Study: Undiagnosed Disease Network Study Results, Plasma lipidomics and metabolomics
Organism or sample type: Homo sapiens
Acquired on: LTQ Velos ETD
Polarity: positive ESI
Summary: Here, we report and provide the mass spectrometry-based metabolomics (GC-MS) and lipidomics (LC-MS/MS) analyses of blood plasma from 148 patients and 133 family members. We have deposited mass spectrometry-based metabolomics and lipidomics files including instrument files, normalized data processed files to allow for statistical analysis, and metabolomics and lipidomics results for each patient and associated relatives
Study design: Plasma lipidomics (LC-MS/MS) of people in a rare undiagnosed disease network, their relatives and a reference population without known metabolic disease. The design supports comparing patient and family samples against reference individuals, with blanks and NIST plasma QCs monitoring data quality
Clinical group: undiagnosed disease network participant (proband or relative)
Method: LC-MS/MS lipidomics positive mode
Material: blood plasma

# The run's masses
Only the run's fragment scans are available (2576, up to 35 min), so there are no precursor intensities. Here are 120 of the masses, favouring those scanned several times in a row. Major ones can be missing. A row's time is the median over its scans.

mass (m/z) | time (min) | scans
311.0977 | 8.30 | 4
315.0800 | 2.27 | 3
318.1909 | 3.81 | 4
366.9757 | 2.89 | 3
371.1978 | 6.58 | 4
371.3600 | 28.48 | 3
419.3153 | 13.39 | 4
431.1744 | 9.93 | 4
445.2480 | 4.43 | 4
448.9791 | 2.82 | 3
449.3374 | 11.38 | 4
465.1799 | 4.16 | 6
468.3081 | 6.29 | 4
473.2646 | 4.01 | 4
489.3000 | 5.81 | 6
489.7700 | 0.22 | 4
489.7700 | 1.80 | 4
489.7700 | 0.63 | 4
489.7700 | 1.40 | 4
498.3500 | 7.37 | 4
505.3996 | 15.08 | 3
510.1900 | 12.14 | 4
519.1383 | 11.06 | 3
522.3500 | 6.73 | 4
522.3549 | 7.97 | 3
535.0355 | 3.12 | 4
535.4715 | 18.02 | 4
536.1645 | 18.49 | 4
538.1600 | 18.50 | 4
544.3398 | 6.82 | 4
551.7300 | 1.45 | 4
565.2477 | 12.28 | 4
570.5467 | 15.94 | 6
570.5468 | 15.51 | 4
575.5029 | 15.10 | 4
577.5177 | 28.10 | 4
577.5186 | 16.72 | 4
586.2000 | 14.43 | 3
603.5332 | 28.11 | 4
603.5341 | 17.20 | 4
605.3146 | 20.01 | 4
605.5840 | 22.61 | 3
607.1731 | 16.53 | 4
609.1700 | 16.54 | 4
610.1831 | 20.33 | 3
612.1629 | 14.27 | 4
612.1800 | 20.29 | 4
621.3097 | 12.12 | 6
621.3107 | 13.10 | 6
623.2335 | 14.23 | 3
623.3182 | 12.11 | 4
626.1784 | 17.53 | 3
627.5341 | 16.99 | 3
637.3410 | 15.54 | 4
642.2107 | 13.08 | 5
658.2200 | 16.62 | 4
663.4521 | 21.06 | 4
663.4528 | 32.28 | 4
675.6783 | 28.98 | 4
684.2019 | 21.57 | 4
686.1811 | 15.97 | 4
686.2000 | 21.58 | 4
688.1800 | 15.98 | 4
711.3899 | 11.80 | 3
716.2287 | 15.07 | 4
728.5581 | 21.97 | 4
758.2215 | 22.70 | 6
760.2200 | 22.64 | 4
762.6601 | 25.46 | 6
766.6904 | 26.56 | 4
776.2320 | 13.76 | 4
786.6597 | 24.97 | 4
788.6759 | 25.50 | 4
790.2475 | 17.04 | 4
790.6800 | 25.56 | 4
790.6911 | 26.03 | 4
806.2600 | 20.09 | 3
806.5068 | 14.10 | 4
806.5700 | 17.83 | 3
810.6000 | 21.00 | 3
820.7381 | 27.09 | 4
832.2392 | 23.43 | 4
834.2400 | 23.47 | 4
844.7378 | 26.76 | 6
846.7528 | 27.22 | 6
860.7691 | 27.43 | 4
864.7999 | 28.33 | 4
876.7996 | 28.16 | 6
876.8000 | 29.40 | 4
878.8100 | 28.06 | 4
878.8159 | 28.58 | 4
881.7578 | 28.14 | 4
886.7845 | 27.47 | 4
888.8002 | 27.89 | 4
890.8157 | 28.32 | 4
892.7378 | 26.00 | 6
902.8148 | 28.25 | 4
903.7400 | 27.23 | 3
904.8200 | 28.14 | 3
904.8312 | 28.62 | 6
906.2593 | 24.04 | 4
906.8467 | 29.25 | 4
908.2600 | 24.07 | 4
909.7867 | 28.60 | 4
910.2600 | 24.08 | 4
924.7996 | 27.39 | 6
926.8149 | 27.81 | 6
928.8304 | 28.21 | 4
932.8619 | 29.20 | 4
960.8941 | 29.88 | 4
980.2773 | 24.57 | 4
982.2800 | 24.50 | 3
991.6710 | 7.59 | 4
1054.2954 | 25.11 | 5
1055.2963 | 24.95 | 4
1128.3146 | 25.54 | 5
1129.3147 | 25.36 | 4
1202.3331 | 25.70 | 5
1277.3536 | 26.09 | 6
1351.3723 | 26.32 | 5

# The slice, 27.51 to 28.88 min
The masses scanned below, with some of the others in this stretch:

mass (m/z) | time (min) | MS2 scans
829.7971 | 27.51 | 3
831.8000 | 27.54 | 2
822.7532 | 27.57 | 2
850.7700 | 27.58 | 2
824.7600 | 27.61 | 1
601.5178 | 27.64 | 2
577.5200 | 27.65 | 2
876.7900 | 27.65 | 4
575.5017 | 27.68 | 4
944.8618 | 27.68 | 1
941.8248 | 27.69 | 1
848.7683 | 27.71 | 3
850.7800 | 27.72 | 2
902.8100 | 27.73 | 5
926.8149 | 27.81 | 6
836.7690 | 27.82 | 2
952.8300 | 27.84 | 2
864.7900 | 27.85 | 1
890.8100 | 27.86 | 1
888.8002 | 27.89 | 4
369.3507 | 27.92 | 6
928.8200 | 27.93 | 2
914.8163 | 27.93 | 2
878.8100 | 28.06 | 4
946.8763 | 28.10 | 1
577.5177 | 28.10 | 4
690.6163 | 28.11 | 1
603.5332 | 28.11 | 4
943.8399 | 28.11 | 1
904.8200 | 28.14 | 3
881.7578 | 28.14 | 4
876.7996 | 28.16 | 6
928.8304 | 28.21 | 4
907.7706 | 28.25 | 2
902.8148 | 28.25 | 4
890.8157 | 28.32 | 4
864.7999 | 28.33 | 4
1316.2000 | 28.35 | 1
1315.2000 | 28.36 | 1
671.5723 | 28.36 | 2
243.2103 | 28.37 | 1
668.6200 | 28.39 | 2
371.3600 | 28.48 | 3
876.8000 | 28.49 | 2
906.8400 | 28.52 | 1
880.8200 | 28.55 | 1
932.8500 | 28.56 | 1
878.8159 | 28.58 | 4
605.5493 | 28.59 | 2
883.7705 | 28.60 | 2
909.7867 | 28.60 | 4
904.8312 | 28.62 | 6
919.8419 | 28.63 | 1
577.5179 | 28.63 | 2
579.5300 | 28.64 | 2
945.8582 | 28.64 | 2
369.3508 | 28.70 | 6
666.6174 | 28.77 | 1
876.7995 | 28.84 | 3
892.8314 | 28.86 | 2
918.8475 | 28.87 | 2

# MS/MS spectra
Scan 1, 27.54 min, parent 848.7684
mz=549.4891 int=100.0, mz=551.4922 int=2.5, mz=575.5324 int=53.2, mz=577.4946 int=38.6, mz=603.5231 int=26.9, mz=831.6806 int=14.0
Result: Tentative composition C53H102NO6+. Likely class: Glycerolipids.
Peaks:
603.5231: C38H69NO4+•
549.4891: C35H65O4+

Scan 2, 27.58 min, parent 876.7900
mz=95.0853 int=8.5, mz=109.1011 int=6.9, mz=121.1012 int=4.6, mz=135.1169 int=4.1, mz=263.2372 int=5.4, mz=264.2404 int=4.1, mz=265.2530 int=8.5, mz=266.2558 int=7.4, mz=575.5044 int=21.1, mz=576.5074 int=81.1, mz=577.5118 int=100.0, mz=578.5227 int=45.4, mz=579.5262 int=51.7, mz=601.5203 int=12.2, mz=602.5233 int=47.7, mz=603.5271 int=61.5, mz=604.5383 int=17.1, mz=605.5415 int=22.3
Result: Tentative composition C55H104NO6+. The selected precursor is its M+2 isotope peak.

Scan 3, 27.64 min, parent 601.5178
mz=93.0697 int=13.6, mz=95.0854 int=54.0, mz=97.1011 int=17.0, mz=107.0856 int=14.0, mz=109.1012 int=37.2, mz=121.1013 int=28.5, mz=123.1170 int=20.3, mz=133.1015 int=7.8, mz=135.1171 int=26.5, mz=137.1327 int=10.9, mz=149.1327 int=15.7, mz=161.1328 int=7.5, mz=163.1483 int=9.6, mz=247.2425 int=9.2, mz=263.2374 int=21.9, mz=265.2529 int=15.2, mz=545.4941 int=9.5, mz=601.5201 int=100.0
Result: Tentative composition C39H69O4+.
Peaks:
601.5201: C39H69O4+ precursor
545.4941: C36H65O3+ loss of C3H4O
265.2529: C18H33O+
263.2374: C18H31O+
247.2425: C18H31+
163.1483: C12H19+
161.1328: C12H17+
149.1327: C11H17+
137.1327: C10H17+
135.1171: C10H15+
133.1015: C10H13+
123.1170: C9H15+
121.1013: C9H13+
109.1012: C8H13+
107.0856: C8H11+
97.1011: C7H13+
95.0854: C7H11+
93.0697: C7H9+

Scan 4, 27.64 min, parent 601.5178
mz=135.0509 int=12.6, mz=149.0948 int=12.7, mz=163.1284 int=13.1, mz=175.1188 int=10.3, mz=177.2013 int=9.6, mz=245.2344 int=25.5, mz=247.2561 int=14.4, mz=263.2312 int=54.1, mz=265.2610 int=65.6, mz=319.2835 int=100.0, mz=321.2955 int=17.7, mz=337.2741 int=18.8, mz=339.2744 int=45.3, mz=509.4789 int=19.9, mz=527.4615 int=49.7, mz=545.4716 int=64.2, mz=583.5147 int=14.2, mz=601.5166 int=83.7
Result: Tentative composition C39H69O4+.

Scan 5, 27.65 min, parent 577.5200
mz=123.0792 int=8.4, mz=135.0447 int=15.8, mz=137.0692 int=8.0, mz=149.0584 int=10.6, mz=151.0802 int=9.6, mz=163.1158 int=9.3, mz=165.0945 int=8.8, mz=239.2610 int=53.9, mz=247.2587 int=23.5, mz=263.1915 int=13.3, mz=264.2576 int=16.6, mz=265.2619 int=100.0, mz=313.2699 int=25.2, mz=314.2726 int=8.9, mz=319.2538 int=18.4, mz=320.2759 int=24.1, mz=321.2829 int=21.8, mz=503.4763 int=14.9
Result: Composition C37H69O4+; not identified further. A better scan would help confirm this. Some main peaks are unassigned, so the spectrum may be mixed.

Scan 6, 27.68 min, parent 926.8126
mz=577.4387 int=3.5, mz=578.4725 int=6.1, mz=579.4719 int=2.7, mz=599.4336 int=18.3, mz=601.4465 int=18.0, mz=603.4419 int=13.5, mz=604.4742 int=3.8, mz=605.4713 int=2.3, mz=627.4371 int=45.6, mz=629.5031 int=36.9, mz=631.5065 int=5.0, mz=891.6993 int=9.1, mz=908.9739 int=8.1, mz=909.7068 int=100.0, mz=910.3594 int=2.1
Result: Composition C59H108NO6+; not identified further. A better scan would help confirm this. Some main peaks are unassigned, so the spectrum may be mixed.

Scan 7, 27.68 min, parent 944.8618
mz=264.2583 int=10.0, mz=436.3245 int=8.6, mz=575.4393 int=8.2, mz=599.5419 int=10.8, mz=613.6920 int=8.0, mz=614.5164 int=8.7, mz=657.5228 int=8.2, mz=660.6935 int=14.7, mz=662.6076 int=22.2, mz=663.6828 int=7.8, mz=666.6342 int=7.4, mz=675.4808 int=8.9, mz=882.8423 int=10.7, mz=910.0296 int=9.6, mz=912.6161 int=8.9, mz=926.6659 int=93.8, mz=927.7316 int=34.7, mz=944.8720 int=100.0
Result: Tentative composition C60H114NO6+.

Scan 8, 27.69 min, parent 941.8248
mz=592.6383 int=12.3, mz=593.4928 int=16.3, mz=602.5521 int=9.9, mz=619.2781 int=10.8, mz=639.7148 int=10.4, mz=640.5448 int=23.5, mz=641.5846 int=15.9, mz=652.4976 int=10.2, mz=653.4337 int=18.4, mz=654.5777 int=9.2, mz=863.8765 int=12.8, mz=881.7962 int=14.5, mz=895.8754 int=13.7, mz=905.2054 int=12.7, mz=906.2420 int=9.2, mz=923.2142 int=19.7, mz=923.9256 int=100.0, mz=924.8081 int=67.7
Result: Tentative composition C59H109N2O6+. Another ion of the same compound would help confirm this.

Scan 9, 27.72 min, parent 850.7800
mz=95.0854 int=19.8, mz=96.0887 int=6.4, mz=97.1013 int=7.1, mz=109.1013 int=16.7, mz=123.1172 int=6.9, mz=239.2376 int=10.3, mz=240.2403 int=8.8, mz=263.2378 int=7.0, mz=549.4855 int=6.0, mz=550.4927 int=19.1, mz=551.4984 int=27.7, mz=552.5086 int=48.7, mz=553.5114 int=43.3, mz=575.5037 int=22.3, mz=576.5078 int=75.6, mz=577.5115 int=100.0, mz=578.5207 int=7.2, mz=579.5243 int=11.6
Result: Small ions: 123.1172 C9H15+, 109.1013 C8H13+, 97.1013 C7H13+, 95.0854 C7H11+.

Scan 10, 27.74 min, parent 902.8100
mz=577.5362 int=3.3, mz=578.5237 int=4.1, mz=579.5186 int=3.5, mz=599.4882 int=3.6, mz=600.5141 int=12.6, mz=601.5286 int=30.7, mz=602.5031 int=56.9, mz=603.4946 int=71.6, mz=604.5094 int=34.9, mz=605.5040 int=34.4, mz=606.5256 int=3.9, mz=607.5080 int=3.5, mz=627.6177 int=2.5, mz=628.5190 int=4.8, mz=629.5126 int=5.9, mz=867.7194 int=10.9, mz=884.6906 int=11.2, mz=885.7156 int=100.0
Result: Tentative composition C57H106NO6+. The selected precursor is its M+2 isotope peak.

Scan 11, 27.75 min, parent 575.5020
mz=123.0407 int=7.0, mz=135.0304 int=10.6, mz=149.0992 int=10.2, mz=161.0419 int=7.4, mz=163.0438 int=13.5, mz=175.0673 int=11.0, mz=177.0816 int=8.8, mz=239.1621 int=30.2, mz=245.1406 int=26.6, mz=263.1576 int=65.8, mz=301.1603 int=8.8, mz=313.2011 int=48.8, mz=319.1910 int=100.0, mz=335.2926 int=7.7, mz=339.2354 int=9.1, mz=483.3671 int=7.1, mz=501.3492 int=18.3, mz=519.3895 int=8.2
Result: Composition C37H67O4+; not identified further. A better scan would help confirm this. Some main peaks are unassigned, so the spectrum may be mixed.

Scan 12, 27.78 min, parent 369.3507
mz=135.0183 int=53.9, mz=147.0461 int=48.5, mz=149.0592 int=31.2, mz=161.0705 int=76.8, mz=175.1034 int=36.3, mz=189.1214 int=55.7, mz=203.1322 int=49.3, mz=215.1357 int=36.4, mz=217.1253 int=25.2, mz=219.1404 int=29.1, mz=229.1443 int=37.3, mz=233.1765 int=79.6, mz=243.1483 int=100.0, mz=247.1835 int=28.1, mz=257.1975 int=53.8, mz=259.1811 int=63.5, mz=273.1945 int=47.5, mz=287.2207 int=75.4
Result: Composition C27H45+; not identified further. A better scan would help confirm this. Some main peaks are unassigned, so the spectrum may be mixed.

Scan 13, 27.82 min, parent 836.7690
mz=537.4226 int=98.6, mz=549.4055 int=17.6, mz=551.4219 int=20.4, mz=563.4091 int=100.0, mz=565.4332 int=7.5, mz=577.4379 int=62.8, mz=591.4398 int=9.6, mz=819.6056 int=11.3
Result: Composition C52H102NO6+; not identified further. A better scan would help confirm this. Some main peaks are unassigned, so the spectrum may be mixed.

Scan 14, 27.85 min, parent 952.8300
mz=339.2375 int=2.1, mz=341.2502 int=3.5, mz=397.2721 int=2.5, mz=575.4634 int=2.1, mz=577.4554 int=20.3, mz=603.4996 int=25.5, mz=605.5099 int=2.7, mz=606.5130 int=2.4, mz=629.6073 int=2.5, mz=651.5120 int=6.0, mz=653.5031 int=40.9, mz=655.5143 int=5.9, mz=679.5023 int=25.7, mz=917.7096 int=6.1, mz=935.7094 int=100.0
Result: Tentative composition C61H110NO6+. Some main peaks are unassigned, so the spectrum may be mixed.

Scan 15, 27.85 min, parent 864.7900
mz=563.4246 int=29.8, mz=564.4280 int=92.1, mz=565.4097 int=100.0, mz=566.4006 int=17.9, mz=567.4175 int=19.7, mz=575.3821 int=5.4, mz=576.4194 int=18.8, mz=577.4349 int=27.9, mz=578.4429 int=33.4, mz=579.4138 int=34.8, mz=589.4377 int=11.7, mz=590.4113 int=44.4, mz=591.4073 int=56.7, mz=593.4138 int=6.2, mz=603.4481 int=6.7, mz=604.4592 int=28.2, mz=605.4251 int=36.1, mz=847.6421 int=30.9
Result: Tentative composition C54H104NO6+. The selected precursor is its M+2 isotope peak.

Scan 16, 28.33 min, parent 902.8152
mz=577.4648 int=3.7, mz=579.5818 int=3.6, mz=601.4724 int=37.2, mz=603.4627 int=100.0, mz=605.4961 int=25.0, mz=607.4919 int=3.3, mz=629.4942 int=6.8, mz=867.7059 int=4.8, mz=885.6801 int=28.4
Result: Composition C57H108NO6+; not identified further. A better scan would help confirm this. Some main peaks are unassigned, so the spectrum may be mixed.

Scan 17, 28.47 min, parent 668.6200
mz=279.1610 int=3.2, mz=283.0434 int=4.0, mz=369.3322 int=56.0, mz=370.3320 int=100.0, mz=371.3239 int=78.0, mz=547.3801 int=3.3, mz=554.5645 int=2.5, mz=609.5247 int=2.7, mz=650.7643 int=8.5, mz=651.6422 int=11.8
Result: Tentative composition C41H82NO5+. A better scan would help confirm this. Some main peaks are unassigned, so the spectrum may be mixed.

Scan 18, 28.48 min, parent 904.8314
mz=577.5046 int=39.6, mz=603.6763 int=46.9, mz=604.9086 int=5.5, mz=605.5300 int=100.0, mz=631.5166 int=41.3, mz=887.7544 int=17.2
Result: Tentative composition C57H110NO6+. Some main peaks are unassigned, so the spectrum may be mixed.

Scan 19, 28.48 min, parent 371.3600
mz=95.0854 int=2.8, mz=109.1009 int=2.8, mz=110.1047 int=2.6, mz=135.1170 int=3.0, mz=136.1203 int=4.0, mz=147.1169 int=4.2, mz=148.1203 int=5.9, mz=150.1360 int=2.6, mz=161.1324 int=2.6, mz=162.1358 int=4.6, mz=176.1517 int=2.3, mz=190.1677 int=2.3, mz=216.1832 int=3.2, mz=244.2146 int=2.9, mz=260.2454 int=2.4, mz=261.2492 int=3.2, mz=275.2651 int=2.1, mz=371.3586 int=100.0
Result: Small ions: 161.1324 C12H17+, 147.1169 C11H15+, 135.1170 C10H15+, 109.1009 C8H13+, 95.0854 C7H11+.

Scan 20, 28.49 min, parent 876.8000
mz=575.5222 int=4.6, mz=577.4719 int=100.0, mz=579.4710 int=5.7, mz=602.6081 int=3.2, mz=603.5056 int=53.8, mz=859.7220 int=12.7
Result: Tentative composition C55H106NO6+.
Peaks:
577.4719: C35H63NO5+•

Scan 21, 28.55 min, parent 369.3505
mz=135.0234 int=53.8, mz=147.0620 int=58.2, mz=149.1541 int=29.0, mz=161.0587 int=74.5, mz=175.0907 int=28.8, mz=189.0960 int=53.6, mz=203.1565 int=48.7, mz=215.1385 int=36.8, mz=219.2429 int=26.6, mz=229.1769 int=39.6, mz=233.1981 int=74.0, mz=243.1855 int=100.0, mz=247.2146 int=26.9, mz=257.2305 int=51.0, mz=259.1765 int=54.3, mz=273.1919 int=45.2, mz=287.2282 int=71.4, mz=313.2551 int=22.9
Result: Composition C27H45+; not identified further. A better scan would help confirm this. Some main peaks are unassigned, so the spectrum may be mixed.

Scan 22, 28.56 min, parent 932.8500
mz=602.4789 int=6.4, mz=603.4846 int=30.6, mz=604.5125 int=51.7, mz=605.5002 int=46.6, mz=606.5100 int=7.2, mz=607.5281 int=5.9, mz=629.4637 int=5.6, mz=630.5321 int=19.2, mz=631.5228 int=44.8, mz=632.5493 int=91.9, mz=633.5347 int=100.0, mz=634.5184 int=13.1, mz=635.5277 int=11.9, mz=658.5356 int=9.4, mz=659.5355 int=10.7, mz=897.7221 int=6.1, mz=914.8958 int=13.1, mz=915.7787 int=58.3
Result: Composition C59H112NO6+; not identified further. The selected precursor is its M+2 isotope peak.

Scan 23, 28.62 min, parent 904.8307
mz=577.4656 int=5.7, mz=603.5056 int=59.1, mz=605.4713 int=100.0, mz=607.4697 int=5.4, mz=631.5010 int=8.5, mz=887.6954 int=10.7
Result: Tentative composition C57H110NO6+. A better scan would help confirm this. Some main peaks are unassigned, so the spectrum may be mixed.

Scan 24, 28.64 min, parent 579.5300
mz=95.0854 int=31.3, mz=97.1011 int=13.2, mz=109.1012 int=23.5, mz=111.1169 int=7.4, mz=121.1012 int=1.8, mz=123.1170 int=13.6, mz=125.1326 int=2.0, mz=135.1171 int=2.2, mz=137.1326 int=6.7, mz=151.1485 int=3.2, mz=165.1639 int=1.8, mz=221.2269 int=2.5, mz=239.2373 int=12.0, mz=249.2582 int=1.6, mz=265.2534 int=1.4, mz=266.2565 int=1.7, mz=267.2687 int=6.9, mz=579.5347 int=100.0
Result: Small ions: 165.1639 C12H21+, 151.1485 C11H19+, 137.1326 C10H17+, 135.1171 C10H15+, 125.1326 C9H17+, 123.1170 C9H15+, 121.1012 C9H13+, 111.1169 C8H15+, 109.1012 C8H13+, 97.1011 C7H13+, 95.0854 C7H11+.

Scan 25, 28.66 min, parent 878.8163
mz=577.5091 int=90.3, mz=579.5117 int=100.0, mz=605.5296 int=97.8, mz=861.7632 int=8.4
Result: Tentative composition C55H108NO6+. Some main peaks are unassigned, so the spectrum may be mixed.

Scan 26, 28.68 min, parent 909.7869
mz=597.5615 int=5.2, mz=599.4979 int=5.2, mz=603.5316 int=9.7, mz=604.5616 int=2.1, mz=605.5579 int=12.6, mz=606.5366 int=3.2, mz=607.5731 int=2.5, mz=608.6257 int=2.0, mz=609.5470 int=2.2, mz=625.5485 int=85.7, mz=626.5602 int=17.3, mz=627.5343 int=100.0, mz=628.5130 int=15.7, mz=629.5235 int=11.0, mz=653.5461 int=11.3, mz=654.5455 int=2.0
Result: C57H106NaO6+; most likely C57H106O6 as [M+Na]+. No structure assigned. Likely class: Glycerolipids. A better scan would help confirm this.
Peaks:
653.5461: C41H74NaO4+
603.5316: C37H72NaO4+
597.5615: C41H73O2+

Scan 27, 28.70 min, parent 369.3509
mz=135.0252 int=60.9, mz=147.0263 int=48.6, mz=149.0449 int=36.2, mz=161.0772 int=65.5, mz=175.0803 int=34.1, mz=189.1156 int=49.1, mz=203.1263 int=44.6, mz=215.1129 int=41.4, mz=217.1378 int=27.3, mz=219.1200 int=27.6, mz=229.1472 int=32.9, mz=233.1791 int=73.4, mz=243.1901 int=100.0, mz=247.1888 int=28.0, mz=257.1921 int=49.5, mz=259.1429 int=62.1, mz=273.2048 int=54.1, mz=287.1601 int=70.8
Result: Composition C27H45+; not identified further. A better scan would help confirm this. Some main peaks are unassigned, so the spectrum may be mixed.

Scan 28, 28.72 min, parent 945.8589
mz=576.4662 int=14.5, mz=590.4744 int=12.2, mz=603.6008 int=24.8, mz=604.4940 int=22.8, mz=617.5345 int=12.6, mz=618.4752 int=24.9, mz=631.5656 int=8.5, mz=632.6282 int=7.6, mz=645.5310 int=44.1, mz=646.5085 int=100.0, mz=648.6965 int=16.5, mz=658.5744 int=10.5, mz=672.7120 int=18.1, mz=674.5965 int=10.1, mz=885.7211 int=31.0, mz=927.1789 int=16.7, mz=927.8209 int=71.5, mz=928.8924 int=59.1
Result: Tentative composition C59H113N2O6+. Another ion of the same compound would help confirm this.

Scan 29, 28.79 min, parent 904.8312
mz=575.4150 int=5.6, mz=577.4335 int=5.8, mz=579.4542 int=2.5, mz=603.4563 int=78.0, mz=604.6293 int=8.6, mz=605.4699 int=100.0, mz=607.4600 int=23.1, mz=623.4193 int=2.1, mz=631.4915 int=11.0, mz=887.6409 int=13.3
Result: Appears at about the same time as scan 26, and the two masses fit one molecule, C57H106O6, as [M+Na]+ there and [M+NH4]+ here. That would make the ion C57H110NO6+.

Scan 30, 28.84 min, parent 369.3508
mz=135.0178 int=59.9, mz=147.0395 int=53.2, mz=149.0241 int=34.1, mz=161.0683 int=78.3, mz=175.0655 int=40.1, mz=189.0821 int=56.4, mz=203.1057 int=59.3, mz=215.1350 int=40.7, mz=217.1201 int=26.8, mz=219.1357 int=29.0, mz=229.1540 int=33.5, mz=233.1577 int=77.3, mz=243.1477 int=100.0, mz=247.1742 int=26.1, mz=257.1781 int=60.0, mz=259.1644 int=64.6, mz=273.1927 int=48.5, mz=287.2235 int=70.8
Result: Composition C27H45+; not identified further. A better scan would help confirm this. Some main peaks are unassigned, so the spectrum may be mixed.

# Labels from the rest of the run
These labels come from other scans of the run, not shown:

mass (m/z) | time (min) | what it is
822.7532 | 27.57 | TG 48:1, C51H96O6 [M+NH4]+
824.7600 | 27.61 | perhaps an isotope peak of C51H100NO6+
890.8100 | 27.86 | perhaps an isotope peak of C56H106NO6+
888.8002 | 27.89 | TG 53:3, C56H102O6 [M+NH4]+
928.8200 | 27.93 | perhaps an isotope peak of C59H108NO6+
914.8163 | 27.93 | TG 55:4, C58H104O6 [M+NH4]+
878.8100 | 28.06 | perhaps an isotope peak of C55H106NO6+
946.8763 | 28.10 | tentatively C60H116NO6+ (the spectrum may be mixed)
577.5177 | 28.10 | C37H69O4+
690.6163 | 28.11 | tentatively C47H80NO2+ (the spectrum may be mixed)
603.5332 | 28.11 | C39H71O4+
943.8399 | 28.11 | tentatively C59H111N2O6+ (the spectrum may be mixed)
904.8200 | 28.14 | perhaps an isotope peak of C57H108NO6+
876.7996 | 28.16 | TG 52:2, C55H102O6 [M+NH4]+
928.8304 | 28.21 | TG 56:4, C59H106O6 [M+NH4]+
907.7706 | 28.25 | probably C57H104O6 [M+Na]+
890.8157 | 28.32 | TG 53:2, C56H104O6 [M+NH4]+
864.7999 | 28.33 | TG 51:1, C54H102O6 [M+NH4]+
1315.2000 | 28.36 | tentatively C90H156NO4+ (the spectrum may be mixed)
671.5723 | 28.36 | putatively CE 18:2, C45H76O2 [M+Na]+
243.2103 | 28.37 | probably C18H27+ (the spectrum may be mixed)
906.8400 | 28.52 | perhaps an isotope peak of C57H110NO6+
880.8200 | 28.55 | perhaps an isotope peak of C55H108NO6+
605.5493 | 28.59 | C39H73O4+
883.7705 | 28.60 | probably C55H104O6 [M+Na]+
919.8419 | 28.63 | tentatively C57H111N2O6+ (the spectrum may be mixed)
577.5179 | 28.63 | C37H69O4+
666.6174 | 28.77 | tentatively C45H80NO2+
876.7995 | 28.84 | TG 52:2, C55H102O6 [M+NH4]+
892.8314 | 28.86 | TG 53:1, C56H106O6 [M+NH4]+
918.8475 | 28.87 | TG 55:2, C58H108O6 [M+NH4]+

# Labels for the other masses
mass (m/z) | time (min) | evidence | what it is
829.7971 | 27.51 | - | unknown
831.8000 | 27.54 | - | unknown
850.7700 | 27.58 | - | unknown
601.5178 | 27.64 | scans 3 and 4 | tentatively C39H69O4+
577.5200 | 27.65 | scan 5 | probably C37H69O4+ (the spectrum may be mixed)
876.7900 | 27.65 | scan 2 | perhaps an isotope peak of C55H104NO6+
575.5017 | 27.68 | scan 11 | probably C37H67O4+ (the spectrum may be mixed)
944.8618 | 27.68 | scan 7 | tentatively C60H114NO6+
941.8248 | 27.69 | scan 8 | tentatively C59H109N2O6+
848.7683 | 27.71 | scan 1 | tentatively C53H102NO6+
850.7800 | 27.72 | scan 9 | unknown
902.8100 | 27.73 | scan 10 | perhaps an isotope peak of C57H106NO6+
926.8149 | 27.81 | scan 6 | probably C59H108NO6+ (the spectrum may be mixed)
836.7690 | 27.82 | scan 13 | probably C52H102NO6+ (the spectrum may be mixed)
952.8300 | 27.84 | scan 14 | tentatively C61H110NO6+ (the spectrum may be mixed)
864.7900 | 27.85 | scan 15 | perhaps an isotope peak of C54H104NO6+
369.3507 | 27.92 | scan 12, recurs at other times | probably C27H45+ (the spectrum may be mixed) (perhaps background, or a peak's tail)
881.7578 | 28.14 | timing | probably [M+Na]+ of the molecule that gives 876.7996 (TG 52:2)
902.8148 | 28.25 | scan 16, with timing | probably [M+NH4]+ of the molecule that gives 907.7706 (C57H104O6)
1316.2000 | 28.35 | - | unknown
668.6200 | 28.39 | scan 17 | tentatively C41H82NO5+ (the spectrum may be mixed)
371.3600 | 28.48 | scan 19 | unknown
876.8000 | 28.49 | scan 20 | tentatively C55H106NO6+
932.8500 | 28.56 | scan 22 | perhaps an isotope peak of C59H112NO6+
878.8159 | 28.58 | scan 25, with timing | probably [M+NH4]+ of the molecule that gives 883.7705 (C55H104O6)
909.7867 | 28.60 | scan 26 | probably C57H106O6 [M+Na]+
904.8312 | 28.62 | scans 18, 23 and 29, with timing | probably [M+NH4]+ of the molecule that gives 909.7867 (C57H106O6)
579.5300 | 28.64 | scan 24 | unknown
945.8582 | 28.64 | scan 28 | tentatively C59H113N2O6+
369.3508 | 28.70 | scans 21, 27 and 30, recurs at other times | probably C27H45+ (the spectrum may be mixed) (perhaps background, or a peak's tail)

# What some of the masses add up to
- At 28.16 min, 2 masses probably come from one molecule, TG 52:2 (C55H102O6): 876.7996 [M+NH4]+ and 881.7578 [M+Na]+.
- At 28.25 min, 2 masses probably come from one molecule, C57H104O6: 907.7706 [M+Na]+ and 902.8148 [M+NH4]+.
- At 28.60 min, 2 masses probably come from one molecule, C55H104O6: 883.7705 [M+Na]+ and 878.8159 [M+NH4]+.
- At 28.60 min, 2 masses probably come from one molecule, C57H106O6: 909.7867 [M+Na]+ and 904.8312 [M+NH4]+.